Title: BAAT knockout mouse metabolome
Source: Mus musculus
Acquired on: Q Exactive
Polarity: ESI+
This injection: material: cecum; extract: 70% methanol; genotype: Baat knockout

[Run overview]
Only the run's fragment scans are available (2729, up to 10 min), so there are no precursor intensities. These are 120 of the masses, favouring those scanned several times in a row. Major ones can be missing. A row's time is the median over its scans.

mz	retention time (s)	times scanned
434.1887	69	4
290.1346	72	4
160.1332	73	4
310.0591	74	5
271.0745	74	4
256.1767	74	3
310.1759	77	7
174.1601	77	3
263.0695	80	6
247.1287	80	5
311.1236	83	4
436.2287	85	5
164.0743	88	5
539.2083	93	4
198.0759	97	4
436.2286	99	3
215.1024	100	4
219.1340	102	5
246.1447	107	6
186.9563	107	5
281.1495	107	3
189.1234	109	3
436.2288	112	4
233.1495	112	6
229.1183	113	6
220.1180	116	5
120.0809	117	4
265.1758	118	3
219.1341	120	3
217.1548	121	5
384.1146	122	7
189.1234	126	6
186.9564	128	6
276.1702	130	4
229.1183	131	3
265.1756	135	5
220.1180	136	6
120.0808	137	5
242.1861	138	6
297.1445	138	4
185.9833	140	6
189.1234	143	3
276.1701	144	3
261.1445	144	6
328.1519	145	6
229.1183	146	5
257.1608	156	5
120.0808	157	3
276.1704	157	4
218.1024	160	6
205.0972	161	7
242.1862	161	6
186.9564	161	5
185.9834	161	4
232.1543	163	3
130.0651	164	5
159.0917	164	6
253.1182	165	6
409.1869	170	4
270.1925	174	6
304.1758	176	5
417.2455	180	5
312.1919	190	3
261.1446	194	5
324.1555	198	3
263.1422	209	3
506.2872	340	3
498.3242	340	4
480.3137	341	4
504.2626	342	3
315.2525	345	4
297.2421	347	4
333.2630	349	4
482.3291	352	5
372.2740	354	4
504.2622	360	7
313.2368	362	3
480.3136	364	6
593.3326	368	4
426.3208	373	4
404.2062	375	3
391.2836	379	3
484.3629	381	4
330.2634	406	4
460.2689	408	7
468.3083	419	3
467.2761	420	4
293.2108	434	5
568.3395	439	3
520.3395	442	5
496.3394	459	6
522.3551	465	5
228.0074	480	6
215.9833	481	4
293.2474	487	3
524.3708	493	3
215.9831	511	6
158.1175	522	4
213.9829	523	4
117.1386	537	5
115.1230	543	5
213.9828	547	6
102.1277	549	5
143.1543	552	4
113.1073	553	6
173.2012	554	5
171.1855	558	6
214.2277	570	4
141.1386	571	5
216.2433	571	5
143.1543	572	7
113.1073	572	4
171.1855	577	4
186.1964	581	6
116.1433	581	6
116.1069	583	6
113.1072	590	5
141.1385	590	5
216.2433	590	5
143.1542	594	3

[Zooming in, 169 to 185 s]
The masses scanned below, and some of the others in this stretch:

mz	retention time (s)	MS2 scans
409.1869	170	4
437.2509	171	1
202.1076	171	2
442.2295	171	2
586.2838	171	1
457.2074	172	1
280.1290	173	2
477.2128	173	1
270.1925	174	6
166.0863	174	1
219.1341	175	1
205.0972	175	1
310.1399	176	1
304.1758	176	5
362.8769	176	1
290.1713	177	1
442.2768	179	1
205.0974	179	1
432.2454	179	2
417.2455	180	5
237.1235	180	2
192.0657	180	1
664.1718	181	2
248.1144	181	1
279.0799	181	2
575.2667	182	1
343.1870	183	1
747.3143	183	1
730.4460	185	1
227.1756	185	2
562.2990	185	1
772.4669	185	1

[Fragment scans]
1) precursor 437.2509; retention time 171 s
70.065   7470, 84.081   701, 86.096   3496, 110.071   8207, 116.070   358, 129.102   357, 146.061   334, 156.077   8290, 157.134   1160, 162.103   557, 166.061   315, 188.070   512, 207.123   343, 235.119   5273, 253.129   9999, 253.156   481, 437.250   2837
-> C20H33N6O5+; most likely C20H32N6O5 as [M+H]+. No structure assigned. Class: Polypeptides.
Chance of each structure for C20H32N6O5 [M+H]+: CCC(C)C(NC(=O)C(C)N)C(=O)N1CCCC1C(=O)NC(Cc1cnc[nH]1)C(=O)O (in silico) (0.08) | CC(C)CC(NC(=O)C(C)N)C(=O)N1CCCC1C(=O)NC(Cc1cnc[nH]1)C(=O)O (in silico) (0.07) | none of these (0.85)

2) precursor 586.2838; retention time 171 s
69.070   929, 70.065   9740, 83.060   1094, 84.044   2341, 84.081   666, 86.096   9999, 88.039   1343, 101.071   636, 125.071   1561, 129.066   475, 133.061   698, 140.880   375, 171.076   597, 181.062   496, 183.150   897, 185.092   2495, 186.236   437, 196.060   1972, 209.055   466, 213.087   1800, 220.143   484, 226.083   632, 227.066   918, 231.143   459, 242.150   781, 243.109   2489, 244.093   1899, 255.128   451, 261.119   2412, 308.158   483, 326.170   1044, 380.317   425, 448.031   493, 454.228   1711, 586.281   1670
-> C24H40N7O10+; most likely C24H39N7O10 as [M+H]+. No structure assigned. Class: Polypeptides.
Chance of each structure for C24H39N7O10 [M+H]+: CCC(C)C(NC(=O)C1CCCN1C(=O)C(N)CC(=O)O)C(=O)NC(CCC(N)=O)C(=O)NC(CC(N)=O)C(=O)O (in silico) (0.17) | none of these (0.83)

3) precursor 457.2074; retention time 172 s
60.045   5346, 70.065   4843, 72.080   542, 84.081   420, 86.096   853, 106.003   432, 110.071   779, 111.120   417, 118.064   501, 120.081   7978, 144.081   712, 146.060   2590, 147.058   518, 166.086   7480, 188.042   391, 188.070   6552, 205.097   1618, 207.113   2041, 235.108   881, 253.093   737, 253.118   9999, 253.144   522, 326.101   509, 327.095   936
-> C23H29N4O6+; most likely C23H28N4O6 as [M+H]+. No structure assigned.

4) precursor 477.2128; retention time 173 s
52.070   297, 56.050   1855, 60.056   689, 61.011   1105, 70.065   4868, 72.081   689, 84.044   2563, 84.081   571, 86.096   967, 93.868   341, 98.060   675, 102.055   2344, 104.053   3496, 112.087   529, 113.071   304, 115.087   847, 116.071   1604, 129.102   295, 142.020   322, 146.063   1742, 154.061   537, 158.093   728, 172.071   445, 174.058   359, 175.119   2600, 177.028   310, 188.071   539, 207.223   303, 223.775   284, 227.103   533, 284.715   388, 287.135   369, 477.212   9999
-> C18H33N6O7S+; most likely C18H32N6O7S as [M+H]+. No structure assigned. Class: Polypeptides.
Chance of each structure for C18H32N6O7S [M+H]+: CSCCC(NC(C)=O)C(=O)NC(CCC(=O)O)C(=O)NC(CCCNC(=N)N)C(=O)O (in silico) (0.11) | none of these (0.89)

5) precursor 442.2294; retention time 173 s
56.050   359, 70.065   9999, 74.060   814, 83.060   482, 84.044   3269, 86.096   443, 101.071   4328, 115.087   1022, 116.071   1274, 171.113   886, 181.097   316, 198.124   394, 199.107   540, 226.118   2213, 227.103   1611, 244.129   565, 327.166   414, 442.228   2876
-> C19H32N5O7+; most likely C19H31N5O7 as [M+H]+. No structure assigned. Class: Polypeptides.
Chance of each structure for C19H31N5O7 [M+H]+: CC(O)C(N)C(=O)N1CCCC1C(=O)NC(CCC(N)=O)C(=O)N1CCCC1C(=O)O (in silico) (0.20) | none of these (0.80)

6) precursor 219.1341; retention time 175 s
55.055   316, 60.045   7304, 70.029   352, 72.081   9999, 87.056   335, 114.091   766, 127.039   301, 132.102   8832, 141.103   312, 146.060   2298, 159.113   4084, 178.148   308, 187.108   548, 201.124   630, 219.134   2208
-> C9H19N2O4+; most likely C9H18N2O4 as [M+H]+. No structure assigned. Class: Carboxylic acids and derivatives.
Chance of each structure for C9H18N2O4 [M+H]+: COC(=O)C(NC(=O)C(N)CO)C(C)C (in silico) (0.18) | none of these (0.82)

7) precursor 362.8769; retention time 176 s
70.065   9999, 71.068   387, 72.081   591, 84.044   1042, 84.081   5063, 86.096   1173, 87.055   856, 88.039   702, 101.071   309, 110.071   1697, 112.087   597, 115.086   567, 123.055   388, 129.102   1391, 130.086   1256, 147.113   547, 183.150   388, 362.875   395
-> Small ions: 130.086 C6H12NO2+, 129.102 C6H13N2O+, 110.071 C5H8N3+, 84.081 C5H10N+, 70.065 C4H8N+. Possible markers: 110.071 (histidine immonium), 84.081 (lysine or pipecolate immonium), 70.065 (proline immonium).

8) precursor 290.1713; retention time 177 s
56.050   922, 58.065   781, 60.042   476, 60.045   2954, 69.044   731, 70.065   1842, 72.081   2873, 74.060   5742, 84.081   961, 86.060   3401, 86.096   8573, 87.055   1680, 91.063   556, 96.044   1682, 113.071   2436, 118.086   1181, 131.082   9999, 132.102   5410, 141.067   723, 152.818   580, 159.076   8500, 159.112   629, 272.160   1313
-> C12H24N3O5+; most likely C12H23N3O5 as [M+H]+. No structure assigned. Class: Carboxylic acids and derivatives.
Chance of each structure for C12H23N3O5 [M+H]+: Gly-Thr-Leu, CC(C)CC(NC(=O)C(NC(=O)CN)C(C)O)C(=O)O (0.15) | Gly-Thr-Ile, CCC(C)C(NC(=O)C(NC(=O)CN)C(C)O)C(=O)O (0.03) | none of these (0.82)

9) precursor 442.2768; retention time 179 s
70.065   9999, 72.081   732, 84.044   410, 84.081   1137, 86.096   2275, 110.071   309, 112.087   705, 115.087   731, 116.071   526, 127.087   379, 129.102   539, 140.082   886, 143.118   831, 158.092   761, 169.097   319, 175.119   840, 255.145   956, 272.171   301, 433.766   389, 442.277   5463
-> C19H36N7O5+; most likely C19H35N7O5 as [M+H]+. No structure assigned. Class: Polypeptides.

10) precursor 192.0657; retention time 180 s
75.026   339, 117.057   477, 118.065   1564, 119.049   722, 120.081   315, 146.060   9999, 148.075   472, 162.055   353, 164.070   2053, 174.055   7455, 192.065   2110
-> C10H10NO3+; most likely C10H9NO3 as [M+H]+. No structure assigned.

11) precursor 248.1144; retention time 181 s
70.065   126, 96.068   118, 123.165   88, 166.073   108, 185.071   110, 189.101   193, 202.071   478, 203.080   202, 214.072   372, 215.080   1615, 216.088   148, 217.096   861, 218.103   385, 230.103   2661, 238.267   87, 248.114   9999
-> Neutral losses: H2O to 230.103, CH2O to 218.103. C11H14N5O2+; most likely C11H13N5O2 as [M+H]+. No structure assigned.
Chance of each structure for C11H13N5O2 [M+H]+: CC(CO)c1cn2c3nc[nH]c3c(=O)n(C)c2n1 (in silico) (0.17) | none of these (0.83)

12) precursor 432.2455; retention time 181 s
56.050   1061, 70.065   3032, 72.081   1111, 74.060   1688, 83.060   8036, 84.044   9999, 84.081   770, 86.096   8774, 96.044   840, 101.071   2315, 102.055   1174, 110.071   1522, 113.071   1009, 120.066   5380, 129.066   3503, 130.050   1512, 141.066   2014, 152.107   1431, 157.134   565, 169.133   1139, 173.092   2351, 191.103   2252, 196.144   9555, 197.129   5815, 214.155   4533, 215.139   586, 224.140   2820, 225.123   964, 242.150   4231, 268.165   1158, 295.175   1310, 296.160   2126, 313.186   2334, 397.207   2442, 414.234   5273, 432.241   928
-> C18H34N5O7+; most likely C18H33N5O7 as [M+H]+. No structure assigned.
Chance of each structure for C18H33N5O7 [M+H]+: CC(C)CC(NC(=O)C(N)CCC(N)=O)C(=O)NC(C)C(=O)NC(C(=O)O)C(C)O (in silico) (0.13) | CCC(C)C(NC(=O)C(N)CCC(N)=O)C(=O)NC(C)C(=O)NC(C(=O)O)C(C)O (in silico) (0.04) | none of these (0.83)

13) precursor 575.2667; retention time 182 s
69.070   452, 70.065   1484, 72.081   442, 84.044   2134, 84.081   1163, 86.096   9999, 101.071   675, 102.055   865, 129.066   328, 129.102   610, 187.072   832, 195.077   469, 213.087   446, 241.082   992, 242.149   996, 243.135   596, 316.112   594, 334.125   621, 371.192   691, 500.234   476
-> C23H39N6O11+; most likely C23H38N6O11 as [M+H]+. No structure assigned. Class: Polypeptides.

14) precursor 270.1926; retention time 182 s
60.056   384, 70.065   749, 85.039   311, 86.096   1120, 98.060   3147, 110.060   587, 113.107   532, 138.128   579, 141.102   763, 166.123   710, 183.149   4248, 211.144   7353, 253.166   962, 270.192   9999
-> C12H24N5O2+; most likely C12H23N5O2 as [M+H]+. No structure assigned. Class: Carboxylic acids and derivatives.
Chance of each structure for C12H23N5O2 [M+H]+: cyclo(L-Leu-Arg), CC(C)CC1NC(=O)C(CCCNC(=N)N)NC1=O (0.44) | CCC(C)C1NC(=O)C(CCCNC(=N)N)NC1=O (in silico) (0.07) | none of these (0.49)

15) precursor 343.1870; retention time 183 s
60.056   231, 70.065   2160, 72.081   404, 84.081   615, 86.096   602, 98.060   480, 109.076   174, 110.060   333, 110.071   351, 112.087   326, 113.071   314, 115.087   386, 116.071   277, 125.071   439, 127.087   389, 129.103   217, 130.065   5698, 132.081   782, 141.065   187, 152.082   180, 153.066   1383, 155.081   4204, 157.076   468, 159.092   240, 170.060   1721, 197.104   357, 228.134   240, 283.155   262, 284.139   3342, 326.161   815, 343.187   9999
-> Neutral losses: NH3 to 326.161. [M+H]+ of C17H22N6O2; a weak lead is NC(N)=NCCCC1NC(=O)C(Cc2c[nH]c3ccccc23)NC1=O or something close to it. Class: Indoles and derivatives.

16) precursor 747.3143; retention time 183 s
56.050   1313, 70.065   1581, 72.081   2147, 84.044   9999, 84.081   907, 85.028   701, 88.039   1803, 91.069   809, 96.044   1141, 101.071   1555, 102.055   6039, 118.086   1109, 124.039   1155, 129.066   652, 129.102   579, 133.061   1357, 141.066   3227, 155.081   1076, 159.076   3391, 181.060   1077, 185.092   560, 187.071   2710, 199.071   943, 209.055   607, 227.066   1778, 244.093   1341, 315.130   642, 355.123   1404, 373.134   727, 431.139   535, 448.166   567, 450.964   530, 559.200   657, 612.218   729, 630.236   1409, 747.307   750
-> Small ions: 159.076 C6H11N2O3+, 141.066 C6H9N2O2+, 102.055 C4H8NO2+, 84.044 C4H6NO+, 72.081 C4H10N+. Possible markers: 84.044 (glutamate or glutamine fragment). Ranked ion formulas (unconfirmed): C28H51N4O19+, score 0.43.

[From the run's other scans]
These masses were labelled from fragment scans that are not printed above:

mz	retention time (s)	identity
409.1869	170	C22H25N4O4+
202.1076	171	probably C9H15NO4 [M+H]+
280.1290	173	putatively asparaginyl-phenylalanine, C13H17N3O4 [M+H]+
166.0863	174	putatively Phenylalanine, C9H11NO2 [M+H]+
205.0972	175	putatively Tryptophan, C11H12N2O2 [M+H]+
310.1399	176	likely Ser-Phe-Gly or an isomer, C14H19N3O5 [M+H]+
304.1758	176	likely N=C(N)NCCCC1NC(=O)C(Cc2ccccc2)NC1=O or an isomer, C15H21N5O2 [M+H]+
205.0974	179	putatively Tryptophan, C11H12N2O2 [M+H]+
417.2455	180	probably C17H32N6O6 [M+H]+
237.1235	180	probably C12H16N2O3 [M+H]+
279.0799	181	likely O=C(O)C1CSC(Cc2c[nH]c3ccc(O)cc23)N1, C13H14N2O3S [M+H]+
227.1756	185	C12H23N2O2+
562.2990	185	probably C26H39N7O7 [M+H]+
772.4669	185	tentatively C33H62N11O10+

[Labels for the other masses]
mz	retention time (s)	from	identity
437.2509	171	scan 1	probably C20H32N6O5 [M+H]+
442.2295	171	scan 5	probably C19H31N5O7 [M+H]+
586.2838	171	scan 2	probably C24H39N7O10 [M+H]+
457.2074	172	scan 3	probably C23H28N4O6 [M+H]+
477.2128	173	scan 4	probably C18H32N6O7S [M+H]+
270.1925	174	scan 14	probably C12H23N5O2 [M+H]+
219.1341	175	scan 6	probably C9H18N2O4 [M+H]+
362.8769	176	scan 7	unlabelled
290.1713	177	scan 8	probably C12H23N3O5 [M+H]+
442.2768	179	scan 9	probably C19H35N7O5 [M+H]+
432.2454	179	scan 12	probably C18H33N5O7 [M+H]+
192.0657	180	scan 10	probably C10H9NO3 [M+H]+
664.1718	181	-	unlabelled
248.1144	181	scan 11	probably C11H13N5O2 [M+H]+
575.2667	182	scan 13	probably C23H38N6O11 [M+H]+
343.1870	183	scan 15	tentatively NC(N)=NCCCC1NC(=O)C(Cc2c[nH]c3ccccc23)NC1=O or an isomer, C17H22N6O2 [M+H]+
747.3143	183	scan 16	unlabelled
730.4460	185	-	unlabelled